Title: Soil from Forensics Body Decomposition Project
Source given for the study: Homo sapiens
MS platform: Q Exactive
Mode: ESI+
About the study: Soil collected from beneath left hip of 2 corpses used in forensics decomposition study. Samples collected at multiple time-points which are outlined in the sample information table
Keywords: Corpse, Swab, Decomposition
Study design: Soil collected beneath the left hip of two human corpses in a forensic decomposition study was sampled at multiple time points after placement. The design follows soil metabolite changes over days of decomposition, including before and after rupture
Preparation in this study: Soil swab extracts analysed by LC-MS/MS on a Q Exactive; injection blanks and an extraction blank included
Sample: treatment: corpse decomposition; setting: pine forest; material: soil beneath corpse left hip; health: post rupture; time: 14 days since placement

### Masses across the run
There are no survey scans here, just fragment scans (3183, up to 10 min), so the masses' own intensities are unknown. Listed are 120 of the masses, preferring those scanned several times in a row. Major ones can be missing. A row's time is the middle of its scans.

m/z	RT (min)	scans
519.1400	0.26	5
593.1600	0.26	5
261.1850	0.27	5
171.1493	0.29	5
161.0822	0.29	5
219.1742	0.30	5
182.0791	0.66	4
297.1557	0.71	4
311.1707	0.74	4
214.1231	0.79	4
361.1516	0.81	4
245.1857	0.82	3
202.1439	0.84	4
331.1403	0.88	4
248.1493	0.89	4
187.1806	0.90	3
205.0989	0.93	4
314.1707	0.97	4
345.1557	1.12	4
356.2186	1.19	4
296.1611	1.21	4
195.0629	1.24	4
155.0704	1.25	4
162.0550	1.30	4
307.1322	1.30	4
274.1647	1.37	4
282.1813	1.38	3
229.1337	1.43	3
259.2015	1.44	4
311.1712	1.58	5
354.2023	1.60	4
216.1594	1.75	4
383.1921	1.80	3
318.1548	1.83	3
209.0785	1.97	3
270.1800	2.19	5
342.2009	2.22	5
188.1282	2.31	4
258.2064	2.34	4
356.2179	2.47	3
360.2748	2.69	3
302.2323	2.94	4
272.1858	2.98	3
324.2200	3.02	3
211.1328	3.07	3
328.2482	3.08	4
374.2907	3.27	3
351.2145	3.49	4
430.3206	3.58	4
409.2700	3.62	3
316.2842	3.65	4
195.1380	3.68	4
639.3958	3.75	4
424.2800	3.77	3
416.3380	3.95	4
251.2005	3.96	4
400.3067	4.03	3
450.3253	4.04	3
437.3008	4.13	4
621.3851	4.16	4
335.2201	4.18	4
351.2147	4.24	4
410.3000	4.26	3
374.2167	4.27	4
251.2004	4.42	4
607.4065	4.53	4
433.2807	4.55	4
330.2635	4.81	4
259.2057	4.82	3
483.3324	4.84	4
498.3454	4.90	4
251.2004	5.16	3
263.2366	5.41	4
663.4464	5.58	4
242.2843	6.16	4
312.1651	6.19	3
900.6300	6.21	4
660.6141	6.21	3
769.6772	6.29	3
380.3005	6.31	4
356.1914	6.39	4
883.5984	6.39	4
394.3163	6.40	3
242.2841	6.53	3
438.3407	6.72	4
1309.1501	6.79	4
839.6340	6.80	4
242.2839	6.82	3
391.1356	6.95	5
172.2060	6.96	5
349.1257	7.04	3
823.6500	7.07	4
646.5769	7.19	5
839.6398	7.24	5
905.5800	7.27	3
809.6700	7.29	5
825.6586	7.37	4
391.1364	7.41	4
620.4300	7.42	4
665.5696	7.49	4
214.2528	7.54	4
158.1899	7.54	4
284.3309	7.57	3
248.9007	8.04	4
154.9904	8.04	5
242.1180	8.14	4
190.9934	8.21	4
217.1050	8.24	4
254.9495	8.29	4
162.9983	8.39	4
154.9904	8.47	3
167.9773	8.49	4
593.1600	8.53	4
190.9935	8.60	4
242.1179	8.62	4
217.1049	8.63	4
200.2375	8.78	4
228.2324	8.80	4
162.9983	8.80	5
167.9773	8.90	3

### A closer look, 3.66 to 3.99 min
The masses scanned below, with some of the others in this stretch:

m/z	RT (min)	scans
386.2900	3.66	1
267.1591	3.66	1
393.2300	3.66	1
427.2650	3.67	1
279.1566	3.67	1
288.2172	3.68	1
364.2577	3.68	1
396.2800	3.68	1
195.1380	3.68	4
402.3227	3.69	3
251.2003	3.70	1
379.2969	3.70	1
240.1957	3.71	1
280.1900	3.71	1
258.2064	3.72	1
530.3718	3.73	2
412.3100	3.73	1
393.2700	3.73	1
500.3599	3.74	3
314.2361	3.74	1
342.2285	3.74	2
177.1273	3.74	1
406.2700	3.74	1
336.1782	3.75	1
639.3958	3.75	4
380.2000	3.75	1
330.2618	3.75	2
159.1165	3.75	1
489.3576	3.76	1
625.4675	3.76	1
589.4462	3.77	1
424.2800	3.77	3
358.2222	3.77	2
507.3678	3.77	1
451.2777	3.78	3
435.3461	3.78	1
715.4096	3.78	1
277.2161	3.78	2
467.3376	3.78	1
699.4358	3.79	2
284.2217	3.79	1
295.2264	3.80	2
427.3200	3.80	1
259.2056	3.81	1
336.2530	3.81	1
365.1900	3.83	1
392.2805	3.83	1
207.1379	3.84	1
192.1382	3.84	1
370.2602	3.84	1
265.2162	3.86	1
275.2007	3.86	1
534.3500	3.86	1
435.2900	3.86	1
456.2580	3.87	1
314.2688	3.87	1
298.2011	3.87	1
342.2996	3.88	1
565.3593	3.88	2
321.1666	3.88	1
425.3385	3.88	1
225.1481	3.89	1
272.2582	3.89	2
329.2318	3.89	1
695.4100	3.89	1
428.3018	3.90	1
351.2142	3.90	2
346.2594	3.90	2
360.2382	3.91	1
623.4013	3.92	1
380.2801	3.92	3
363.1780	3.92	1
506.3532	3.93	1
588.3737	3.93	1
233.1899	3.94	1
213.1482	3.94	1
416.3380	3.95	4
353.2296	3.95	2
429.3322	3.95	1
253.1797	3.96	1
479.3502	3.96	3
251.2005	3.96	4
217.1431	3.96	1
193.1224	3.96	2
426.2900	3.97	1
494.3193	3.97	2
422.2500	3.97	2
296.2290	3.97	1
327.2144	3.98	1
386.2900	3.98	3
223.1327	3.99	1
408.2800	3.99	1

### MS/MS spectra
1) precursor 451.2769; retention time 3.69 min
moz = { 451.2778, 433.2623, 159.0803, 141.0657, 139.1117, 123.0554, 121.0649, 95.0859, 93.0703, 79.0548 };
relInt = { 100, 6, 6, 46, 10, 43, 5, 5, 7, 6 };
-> Small ions: 141.0657 C6H9N2O2+, 139.1117 C9H15O+, 123.0554 C6H7N2O+, 121.0649 C8H9O+, 95.0859 C7H11+, 93.0703 C7H9+, 79.0548 C6H7+.

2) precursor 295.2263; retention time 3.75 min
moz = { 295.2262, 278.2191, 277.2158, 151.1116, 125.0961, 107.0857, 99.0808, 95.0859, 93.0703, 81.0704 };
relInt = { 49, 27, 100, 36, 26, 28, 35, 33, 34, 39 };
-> The ion is C18H31O3+. Estimated probability 1.00.
Annotated peaks: 295.2262: C18H31O3+ precursor; 277.2158: C18H29O2+ (loss of H2O); 151.1116: C10H15O+; 107.0857: C8H11+; 99.0808: C6H11O+; 95.0859: C7H11+; 93.0703: C7H9+; 81.0704: C6H9+

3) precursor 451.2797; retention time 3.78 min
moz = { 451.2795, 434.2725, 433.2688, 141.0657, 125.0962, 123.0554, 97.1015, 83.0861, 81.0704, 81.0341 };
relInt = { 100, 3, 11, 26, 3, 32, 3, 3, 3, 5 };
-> The ion is best explained as C24H39N2O6+.
Annotated peaks: 451.2795: C24H39N2O6+ precursor; 433.2688: C24H37N2O5+ (loss of H2O); 141.0657: C6H9N2O2+; 123.0554: C6H7N2O+; 97.1015: C7H13+; 83.0861: C6H11+; 81.0704: C6H9+; 81.0341: C5H5O+

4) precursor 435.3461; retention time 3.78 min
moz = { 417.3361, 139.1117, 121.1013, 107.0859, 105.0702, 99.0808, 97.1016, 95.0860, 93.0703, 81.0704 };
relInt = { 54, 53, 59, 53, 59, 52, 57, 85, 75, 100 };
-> The ion is C27H47O4+. Estimated probability 0.97.
Annotated peaks: 417.3361: C27H45O3+ (loss of H2O); 139.1117: C9H15O+; 107.0859: C8H11+; 105.0702: C8H9+; 99.0808: C6H11O+; 97.1016: C7H13+; 95.0860: C7H11+; 93.0703: C7H9+; 81.0704: C6H9+

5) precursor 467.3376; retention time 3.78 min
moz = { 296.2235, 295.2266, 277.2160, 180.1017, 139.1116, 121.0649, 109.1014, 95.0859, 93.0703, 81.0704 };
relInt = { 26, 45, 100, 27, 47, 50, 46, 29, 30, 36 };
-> Formula candidates: C27H47O6+ 0.37; C28H43N4O2+ 0.10. Small ions: 121.0649 C8H9O+, 109.1014 C8H13+, 95.0859 C7H11+, 93.0703 C7H9+, 81.0704 C6H9+.

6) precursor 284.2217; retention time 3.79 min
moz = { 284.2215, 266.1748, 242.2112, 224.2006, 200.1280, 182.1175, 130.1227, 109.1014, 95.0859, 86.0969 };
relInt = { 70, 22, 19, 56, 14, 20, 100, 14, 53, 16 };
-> The ion is C16H30NO3+. Estimated probability 1.00.
Annotated peaks: 284.2215: C16H30NO3+ precursor; 242.2112: C14H28NO2+ (loss of C2H2O); 224.2006: C14H26NO+ (loss of C2H4O2); 200.1280: C10H18NO3+ (loss of C6H12); 182.1175: C10H16NO2+; 130.1227: C7H16NO+; 109.1014: C8H13+; 95.0859: C7H11+; 86.0969: C5H12N+

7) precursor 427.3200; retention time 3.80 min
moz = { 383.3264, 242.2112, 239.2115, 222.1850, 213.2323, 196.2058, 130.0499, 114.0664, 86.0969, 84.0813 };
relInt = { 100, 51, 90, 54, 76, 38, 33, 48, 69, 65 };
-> Small ions: 130.0499 C5H8NO3+, 114.0664 C4H8N3O+, 86.0969 C5H12N+, 84.0813 C5H10N+. Commonly read as 86.0969 (leucine or isoleucine immonium), 84.0813 (lysine or pipecolate immonium), though other structures fit.

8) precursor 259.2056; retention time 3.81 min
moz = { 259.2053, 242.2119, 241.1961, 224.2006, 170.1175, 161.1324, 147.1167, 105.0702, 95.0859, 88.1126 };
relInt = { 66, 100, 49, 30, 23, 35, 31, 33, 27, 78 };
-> The ion is C18H27O+. Estimated probability 1.00.
Annotated peaks: 259.2053: C18H27O+ precursor; 241.1961: C18H25+ (loss of H2O); 161.1324: C12H17+ (loss of C6H10O); 147.1167: C11H15+; 105.0702: C8H9+; 95.0859: C7H11+

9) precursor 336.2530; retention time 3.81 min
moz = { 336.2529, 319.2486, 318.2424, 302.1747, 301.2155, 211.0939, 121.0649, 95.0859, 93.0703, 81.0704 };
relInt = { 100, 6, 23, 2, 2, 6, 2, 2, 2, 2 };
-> The ion is C20H34NO3+. Estimated probability 1.00.
Annotated peaks: 336.2529: C20H34NO3+ precursor; 318.2424: C20H32NO2+ (loss of H2O); 301.2155: C20H29O2+ (loss of H2O + NH3); 121.0649: C8H9O+; 95.0859: C7H11+; 93.0703: C7H9+; 81.0704: C6H9+
Candidates, with the chance of each: 0.12 Steviol, C=C1CC23CCC4C(C)(C(=O)O)CCCC4(C)C2CCC1(O)C3 as [M+NH4]+; 0.07 CC(O)C1CCC2C3NC(=O)C4CC(O)CCC4(C)C3CCC12C as [M+H]+; 0.81 none of these

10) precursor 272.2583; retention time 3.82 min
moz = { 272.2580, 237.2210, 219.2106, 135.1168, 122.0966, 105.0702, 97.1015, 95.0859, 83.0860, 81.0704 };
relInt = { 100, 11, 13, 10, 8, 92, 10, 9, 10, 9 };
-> The ion is C16H34NO2+. Estimated probability 0.97.
Annotated peaks: 272.2580: C16H34NO2+ precursor; 237.2210: C16H29O+ (loss of H2O + NH3); 219.2106: C16H27+ (loss of 2 H2O + NH3); 135.1168: C10H15+; 105.0702: C8H9+; 97.1015: C7H13+; 95.0859: C7H11+; 83.0860: C6H11+; 81.0704: C6H9+

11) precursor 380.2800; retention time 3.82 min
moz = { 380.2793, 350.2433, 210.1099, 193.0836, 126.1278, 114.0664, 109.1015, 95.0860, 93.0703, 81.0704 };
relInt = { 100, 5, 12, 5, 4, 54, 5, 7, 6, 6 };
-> Ion formula probably C22H38NO4+. This scan alone may not settle the call.

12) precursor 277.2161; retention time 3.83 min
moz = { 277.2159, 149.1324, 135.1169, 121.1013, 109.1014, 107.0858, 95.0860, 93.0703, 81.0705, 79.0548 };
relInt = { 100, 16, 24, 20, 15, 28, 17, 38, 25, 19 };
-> The ion is C18H29O2+. Estimated probability 1.00.
Annotated peaks: 277.2159: C18H29O2+ precursor; 149.1324: C11H17+; 135.1169: C10H15+; 109.1014: C8H13+; 107.0858: C8H11+; 95.0860: C7H11+; 93.0703: C7H9+; 81.0705: C6H9+; 79.0548: C6H7+

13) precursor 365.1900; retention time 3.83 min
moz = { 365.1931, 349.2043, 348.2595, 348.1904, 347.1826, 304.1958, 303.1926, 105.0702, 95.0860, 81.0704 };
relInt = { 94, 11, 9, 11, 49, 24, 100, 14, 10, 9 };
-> Small ions: 105.0702 C8H9+, 95.0860 C7H11+, 81.0704 C6H9+.

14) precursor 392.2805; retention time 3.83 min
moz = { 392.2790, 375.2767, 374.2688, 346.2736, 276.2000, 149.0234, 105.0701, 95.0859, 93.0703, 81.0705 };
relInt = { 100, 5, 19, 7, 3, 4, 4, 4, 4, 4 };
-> Ion formula probably C23H38NO4+. Estimated probability 0.78.
Annotated peaks: 392.2790: C23H38NO4+ precursor; 375.2767: C23H37NO3+•; 374.2688: C23H36NO3+ (loss of H2O); 346.2736: C22H36NO2+ (loss of CH2O2); 149.0234: C8H5O3+; 105.0701: C8H9+; 95.0859: C7H11+; 93.0703: C7H9+; 81.0705: C6H9+

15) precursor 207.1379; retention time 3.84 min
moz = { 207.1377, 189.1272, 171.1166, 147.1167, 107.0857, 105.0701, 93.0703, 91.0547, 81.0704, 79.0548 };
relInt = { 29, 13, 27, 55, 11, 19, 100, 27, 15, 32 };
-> The ion is C13H19O2+. Estimated probability 1.00.
Annotated peaks: 207.1377: C13H19O2+ precursor; 189.1272: C13H17O+ (loss of H2O); 171.1166: C13H15+ (loss of 2 H2O); 147.1167: C11H15+ (loss of C2H4O2); 107.0857: C8H11+; 105.0701: C8H9+; 93.0703: C7H9+; 91.0547: C7H7+; 81.0704: C6H9+; 79.0548: C6H7+

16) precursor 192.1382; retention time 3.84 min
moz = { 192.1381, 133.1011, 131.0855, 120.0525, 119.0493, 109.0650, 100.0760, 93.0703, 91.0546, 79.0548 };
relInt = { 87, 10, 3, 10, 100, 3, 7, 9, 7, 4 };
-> Formula C12H17NO, ion [M+H]+. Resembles DEET (CCN(CC)C(=O)c1cccc(C)c1) but not peak for peak; possibly an isomer. Belongs to Benzenoids > Benzene and substituted derivatives.
Annotated peaks: 192.1381: C12H18NO+ precursor; 119.0493: C8H7O+ (loss of C4H11N); 109.0650: C7H9O+ (loss of C5H9N); 100.0760: C5H10NO+ (loss of C7H8); 91.0546: C7H7+

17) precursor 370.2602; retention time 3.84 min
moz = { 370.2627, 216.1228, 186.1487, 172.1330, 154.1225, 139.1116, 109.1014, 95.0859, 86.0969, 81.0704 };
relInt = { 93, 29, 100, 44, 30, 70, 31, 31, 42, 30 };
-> Small ions: 109.1014 C8H13+, 95.0859 C7H11+, 86.0969 C5H12N+, 81.0704 C6H9+. Commonly read as 86.0969 (leucine or isoleucine immonium), though other structures fit.

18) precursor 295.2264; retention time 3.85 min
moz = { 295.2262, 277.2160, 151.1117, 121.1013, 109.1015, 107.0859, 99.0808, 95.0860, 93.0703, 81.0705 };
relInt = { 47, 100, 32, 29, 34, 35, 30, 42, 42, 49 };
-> The ion is C18H31O3+. Estimated probability 1.00.
Annotated peaks: 295.2262: C18H31O3+ precursor; 277.2160: C18H29O2+ (loss of H2O); 151.1117: C10H15O+; 109.1015: C8H13+; 107.0859: C8H11+; 99.0808: C6H11O+; 95.0860: C7H11+; 93.0703: C7H9+; 81.0705: C6H9+

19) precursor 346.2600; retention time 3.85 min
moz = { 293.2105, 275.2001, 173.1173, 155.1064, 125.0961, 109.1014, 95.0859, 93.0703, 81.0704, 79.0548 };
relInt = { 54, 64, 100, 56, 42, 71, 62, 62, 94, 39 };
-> Ion C18H36NO5+, likely [M+NH4]+ of C18H32O5; structure open. Estimated probability 0.95.
Annotated peaks: 293.2105: C18H29O3+ (loss of 2 H2O + NH3); 275.2001: C18H27O2+; 173.1173: C9H17O3+; 155.1064: C9H15O2+; 109.1014: C8H13+; 95.0859: C7H11+; 93.0703: C7H9+; 81.0704: C6H9+; 79.0548: C6H7+

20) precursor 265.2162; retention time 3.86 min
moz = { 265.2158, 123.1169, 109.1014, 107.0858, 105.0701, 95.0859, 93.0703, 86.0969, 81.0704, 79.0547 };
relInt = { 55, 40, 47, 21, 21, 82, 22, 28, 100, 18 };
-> Level 4: C17H29O2+.
Annotated peaks: 265.2158: C17H29O2+ precursor; 123.1169: C9H15+; 109.1014: C8H13+; 107.0858: C8H11+; 105.0701: C8H9+; 95.0859: C7H11+; 93.0703: C7H9+; 81.0704: C6H9+; 79.0547: C6H7+

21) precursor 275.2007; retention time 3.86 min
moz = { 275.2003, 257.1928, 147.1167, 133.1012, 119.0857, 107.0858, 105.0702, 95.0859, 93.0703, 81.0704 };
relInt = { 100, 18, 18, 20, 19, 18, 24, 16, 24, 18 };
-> The ion is C18H27O2+. Estimated probability 1.00. Likely class: Fatty Acyls.
Annotated peaks: 275.2003: C18H27O2+ precursor; 147.1167: C11H15+; 119.0857: C9H11+; 107.0858: C8H11+; 105.0702: C8H9+; 95.0859: C7H11+; 93.0703: C7H9+; 81.0704: C6H9+

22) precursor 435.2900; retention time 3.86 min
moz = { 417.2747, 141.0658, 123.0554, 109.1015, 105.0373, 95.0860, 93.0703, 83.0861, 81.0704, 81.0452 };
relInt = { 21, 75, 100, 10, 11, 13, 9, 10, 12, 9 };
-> Small ions: 141.0658 C6H9N2O2+, 123.0554 C6H7N2O+, 109.1015 C8H13+, 95.0860 C7H11+, 93.0703 C7H9+, 83.0861 C6H11+, 81.0704 C6H9+, 81.0452 C4H5N2+.

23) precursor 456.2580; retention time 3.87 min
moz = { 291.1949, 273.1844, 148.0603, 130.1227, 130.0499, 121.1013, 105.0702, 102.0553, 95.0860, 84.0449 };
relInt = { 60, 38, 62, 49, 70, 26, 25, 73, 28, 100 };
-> The ion is C23H38NO8+. Estimated probability 1.00. Likely class: Carboxylic acids and derivatives.
Annotated peaks: 291.1949: C18H27O3+; 273.1844: C18H25O2+; 148.0603: C5H10NO4+; 130.1227: C7H16NO+; 130.0499: C5H8NO3+; 105.0702: C8H9+; 102.0553: C4H8NO2+; 95.0860: C7H11+; 84.0449: C4H6NO+

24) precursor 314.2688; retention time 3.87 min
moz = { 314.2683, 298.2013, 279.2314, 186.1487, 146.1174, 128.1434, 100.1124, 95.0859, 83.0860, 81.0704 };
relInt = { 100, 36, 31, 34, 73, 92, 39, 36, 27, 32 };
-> The ion is C18H36NO3+. Estimated probability 0.99.
Annotated peaks: 314.2683: C18H36NO3+ precursor; 279.2314: C18H31O2+ (loss of H2O + NH3); 186.1487: C10H20NO2+; 95.0859: C7H11+; 83.0860: C6H11+; 81.0704: C6H9+

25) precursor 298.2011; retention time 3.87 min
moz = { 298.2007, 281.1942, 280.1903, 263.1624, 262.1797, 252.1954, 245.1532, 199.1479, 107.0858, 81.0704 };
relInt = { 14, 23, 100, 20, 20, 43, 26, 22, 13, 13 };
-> The ion is C16H28NO4+. Estimated probability 0.98.
Annotated peaks: 298.2007: C16H28NO4+ precursor; 280.1903: C16H26NO3+ (loss of H2O); 262.1797: C16H24NO2+ (loss of 2 H2O); 252.1954: C15H26NO2+ (loss of CH2O2); 245.1532: C16H21O2+ (loss of 2 H2O + NH3); 199.1479: C15H19+; 107.0858: C8H11+; 81.0704: C6H9+

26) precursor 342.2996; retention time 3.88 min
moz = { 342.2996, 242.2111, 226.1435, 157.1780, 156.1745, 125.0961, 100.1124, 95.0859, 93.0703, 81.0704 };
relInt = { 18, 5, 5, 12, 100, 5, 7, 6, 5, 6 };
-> Formula candidates: C20H40NO3+ 0.79. The first would be C20H39NO3 as [M+H]+. Assuming C20H40NO3+: assigned ions: 242.2111 C14H28NO2+, 156.1745 C10H22N+, 100.1124 C6H14N+, 95.0859 C7H11+, 93.0703 C7H9+, 81.0704 C6H9+.

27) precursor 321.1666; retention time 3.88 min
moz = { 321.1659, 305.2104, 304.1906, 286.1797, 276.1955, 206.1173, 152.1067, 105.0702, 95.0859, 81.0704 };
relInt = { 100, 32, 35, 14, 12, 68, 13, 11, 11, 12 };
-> Ion formula probably C16H26NaO5+. This scan alone may not settle the call.

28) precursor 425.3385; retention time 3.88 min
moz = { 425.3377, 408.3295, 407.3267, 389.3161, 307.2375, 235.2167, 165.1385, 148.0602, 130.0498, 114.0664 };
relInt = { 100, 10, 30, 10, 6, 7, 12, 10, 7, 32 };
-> Small ions: 165.1385 C10H17N2+, 130.0498 C5H8NO3+, 114.0664 C4H8N3O+.

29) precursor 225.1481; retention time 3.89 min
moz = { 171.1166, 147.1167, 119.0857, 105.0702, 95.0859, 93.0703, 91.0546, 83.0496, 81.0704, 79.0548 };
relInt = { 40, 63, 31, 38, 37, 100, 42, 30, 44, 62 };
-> The ion is C13H21O3+. Estimated probability 0.99.
Annotated peaks: 171.1166: C13H15+ (loss of 3 H2O); 147.1167: C11H15+ (loss of C2H6O3); 119.0857: C9H11+; 105.0702: C8H9+; 95.0859: C7H11+; 93.0703: C7H9+; 91.0546: C7H7+; 83.0496: C5H7O+; 81.0704: C6H9+; 79.0548: C6H7+

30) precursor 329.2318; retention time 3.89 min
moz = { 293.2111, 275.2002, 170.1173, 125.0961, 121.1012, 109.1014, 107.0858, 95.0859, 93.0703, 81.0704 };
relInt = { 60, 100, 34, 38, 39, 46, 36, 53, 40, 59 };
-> The ion is C18H33O5+. Estimated probability 1.00.
Annotated peaks: 293.2111: C18H29O3+ (loss of 2 H2O); 275.2002: C18H27O2+ (loss of 3 H2O); 109.1014: C8H13+; 107.0858: C8H11+; 95.0859: C7H11+; 93.0703: C7H9+; 81.0704: C6H9+

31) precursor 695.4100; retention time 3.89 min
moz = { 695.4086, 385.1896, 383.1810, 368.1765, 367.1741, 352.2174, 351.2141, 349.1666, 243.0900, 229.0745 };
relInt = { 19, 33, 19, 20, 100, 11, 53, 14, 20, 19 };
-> No confident match or formula.

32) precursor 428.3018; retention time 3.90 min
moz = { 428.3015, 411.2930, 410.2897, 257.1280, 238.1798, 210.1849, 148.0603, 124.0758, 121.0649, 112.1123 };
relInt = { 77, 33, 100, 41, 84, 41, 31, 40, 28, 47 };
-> Formula candidates: C23H42NO6+ 0.79. The first would be C23H41NO6 as [M+H]+. Assuming C23H42NO6+: peaks explained: 410.2897 C23H40NO5+, 238.1798 C14H24NO2+, 210.1849 C13H24NO+, 148.0603 C5H10NO4+, 124.0758 C7H10NO+, 121.0649 C8H9O+, 112.1123 C7H14N+.

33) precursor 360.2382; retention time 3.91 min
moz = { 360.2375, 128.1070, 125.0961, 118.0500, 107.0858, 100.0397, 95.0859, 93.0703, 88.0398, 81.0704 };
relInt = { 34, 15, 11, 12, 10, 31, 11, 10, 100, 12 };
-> Formula candidates: C18H34NO6+ 0.89. Assuming C18H34NO6+: fragments: 128.1070 C7H14NO+, 118.0500 C4H8NO3+, 107.0858 C8H11+, 100.0397 C4H6NO2+, 95.0859 C7H11+, 93.0703 C7H9+, 88.0398 C3H6NO2+, 81.0704 C6H9+.

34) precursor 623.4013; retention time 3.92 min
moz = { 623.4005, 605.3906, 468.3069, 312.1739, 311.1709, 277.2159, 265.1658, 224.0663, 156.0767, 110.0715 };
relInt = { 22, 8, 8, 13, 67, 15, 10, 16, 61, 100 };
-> Ion formula probably C32H55N4O8+. Estimated probability 0.50.
Annotated peaks: 623.4005: C32H55N4O8+ precursor; 605.3906: C32H53N4O7+ (loss of H2O); 468.3069: C24H42N3O6+; 277.2159: C18H29O2+; 224.0663: C9H10N3O4+; 156.0767: C6H10N3O2+; 110.0715: C5H8N3+

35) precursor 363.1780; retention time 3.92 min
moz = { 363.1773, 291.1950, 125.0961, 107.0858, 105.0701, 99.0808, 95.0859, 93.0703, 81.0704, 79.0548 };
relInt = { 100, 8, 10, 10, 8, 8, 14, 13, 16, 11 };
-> Ion formula probably C18H28NaO6+. Estimated probability 0.59.
Annotated peaks: 363.1773: C18H28NaO6+ precursor; 107.0858: C8H11+; 105.0701: C8H9+; 99.0808: C6H11O+; 95.0859: C7H11+; 93.0703: C7H9+; 81.0704: C6H9+; 79.0548: C6H7+

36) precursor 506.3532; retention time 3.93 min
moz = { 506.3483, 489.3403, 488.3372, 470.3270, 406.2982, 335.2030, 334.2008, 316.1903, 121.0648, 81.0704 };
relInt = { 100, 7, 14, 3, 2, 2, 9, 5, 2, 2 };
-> Small ions: 121.0648 C8H9O+, 81.0704 C6H9+.

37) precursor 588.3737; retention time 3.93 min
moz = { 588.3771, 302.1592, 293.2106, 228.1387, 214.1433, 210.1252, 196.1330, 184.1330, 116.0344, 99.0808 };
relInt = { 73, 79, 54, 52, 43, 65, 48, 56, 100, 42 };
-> Formula candidates: C30H54NO10+ 0.78. Assuming C30H54NO10+: fragments: 302.1592 C14H24NO6+, 293.2106 C18H29O3+, 228.1387 C15H18NO+, 214.1433 C11H20NO3+, 196.1330 C11H18NO2+, 184.1330 C10H18NO2+, 116.0344 C4H6NO3+, 99.0808 C6H11O+.

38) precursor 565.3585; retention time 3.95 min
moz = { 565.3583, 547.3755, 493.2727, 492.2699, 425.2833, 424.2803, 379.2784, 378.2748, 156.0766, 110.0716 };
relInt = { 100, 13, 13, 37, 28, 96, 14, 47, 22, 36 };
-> Small ions: 156.0766 C6H10N3O2+, 110.0716 C5H8N3+. Commonly read as 110.0716 (histidine immonium), though other structures fit.

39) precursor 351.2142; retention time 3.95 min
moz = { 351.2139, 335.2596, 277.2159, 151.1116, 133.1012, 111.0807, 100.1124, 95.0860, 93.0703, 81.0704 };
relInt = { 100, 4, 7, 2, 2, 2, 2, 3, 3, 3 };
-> Ion formula probably C18H32NaO5+. The call may need more than this one scan. Estimated probability 0.60.
Annotated peaks: 351.2139: C18H32NaO5+ precursor; 277.2159: C18H29O2+; 151.1116: C10H15O+; 111.0807: C7H11O+; 95.0860: C7H11+; 93.0703: C7H9+; 81.0704: C6H9+

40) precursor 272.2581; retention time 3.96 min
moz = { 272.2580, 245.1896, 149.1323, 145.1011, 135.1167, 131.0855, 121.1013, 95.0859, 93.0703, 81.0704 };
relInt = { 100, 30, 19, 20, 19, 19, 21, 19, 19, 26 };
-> The ion is C16H34NO2+. Estimated probability 0.90.
Annotated peaks: 272.2580: C16H34NO2+ precursor; 149.1323: C11H17+; 135.1167: C10H15+; 95.0859: C7H11+; 93.0703: C7H9+; 81.0704: C6H9+

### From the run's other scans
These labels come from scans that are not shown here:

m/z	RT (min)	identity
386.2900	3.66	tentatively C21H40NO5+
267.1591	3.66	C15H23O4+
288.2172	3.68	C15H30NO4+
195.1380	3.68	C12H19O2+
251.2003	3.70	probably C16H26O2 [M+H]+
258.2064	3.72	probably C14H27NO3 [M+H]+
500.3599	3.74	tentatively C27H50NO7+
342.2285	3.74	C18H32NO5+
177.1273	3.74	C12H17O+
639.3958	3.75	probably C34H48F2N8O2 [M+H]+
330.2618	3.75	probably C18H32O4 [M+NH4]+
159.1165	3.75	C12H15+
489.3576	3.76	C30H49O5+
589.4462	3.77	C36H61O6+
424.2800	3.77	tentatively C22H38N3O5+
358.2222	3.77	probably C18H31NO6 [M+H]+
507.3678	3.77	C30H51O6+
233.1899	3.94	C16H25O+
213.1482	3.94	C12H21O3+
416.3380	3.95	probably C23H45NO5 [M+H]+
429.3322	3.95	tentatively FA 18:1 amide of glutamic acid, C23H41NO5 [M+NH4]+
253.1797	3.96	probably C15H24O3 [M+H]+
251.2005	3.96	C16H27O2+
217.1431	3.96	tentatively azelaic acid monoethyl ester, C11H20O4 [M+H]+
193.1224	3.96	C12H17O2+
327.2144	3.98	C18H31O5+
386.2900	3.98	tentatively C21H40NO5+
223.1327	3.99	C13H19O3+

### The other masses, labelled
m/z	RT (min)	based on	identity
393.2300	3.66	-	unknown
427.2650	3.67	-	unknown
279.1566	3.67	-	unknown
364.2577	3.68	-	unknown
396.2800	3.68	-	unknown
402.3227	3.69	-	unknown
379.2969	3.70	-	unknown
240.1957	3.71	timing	probably [M+H-H2O]+ of the molecule that gives 258.2064 (C14H27NO3)
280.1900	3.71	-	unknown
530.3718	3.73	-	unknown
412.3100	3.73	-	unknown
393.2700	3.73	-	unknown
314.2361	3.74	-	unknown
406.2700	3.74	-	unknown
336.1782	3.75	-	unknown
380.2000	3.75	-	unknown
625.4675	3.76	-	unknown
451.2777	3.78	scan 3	C24H39N2O6+
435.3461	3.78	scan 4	C27H47O4+
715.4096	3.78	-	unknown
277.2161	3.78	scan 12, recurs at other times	C18H29O2+ (perhaps background, or a peak's tail)
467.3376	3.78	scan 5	unknown
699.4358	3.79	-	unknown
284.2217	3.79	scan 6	C16H30NO3+
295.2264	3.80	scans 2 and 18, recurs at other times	C18H31O3+ (perhaps background, or a peak's tail)
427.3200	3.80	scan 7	unknown
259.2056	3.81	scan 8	C18H27O+
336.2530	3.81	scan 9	C20H34NO3+
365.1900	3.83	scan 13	unknown
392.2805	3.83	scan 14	tentatively C23H38NO4+
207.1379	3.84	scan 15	C13H19O2+
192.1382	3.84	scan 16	tentatively DEET or an isomer, C12H17NO [M+H]+
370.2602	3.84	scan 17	unknown
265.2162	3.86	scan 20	C17H29O2+
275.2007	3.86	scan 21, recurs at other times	C18H27O2+ (perhaps background, or a peak's tail)
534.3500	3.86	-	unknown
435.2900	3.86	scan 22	unknown
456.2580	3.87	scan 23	C23H38NO8+
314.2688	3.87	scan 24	C18H36NO3+
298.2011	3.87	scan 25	C16H28NO4+
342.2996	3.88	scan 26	unknown
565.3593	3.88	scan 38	unknown
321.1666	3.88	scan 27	tentatively C16H26NaO5+
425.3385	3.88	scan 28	unknown
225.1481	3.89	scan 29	C13H21O3+
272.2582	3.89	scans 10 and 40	C16H34NO2+
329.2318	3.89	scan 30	C18H33O5+
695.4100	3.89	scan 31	unknown
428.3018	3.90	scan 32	unknown
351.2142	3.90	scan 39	tentatively C18H32NaO5+
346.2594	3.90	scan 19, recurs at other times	probably C18H32O5 [M+NH4]+ (perhaps background, or a peak's tail)
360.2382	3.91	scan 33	unknown
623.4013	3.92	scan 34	tentatively C32H55N4O8+
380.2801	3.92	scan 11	tentatively C22H38NO4+
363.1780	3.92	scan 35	tentatively C18H28NaO6+
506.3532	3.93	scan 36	unknown
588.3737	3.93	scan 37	unknown
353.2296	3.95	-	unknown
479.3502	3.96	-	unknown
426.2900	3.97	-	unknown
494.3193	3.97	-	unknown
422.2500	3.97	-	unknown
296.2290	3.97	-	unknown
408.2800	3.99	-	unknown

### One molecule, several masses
- At 3.72 min, 2 masses probably come from one molecule, C14H27NO3: 258.2064 [M+H]+ and 240.1957 [M+H-H2O]+.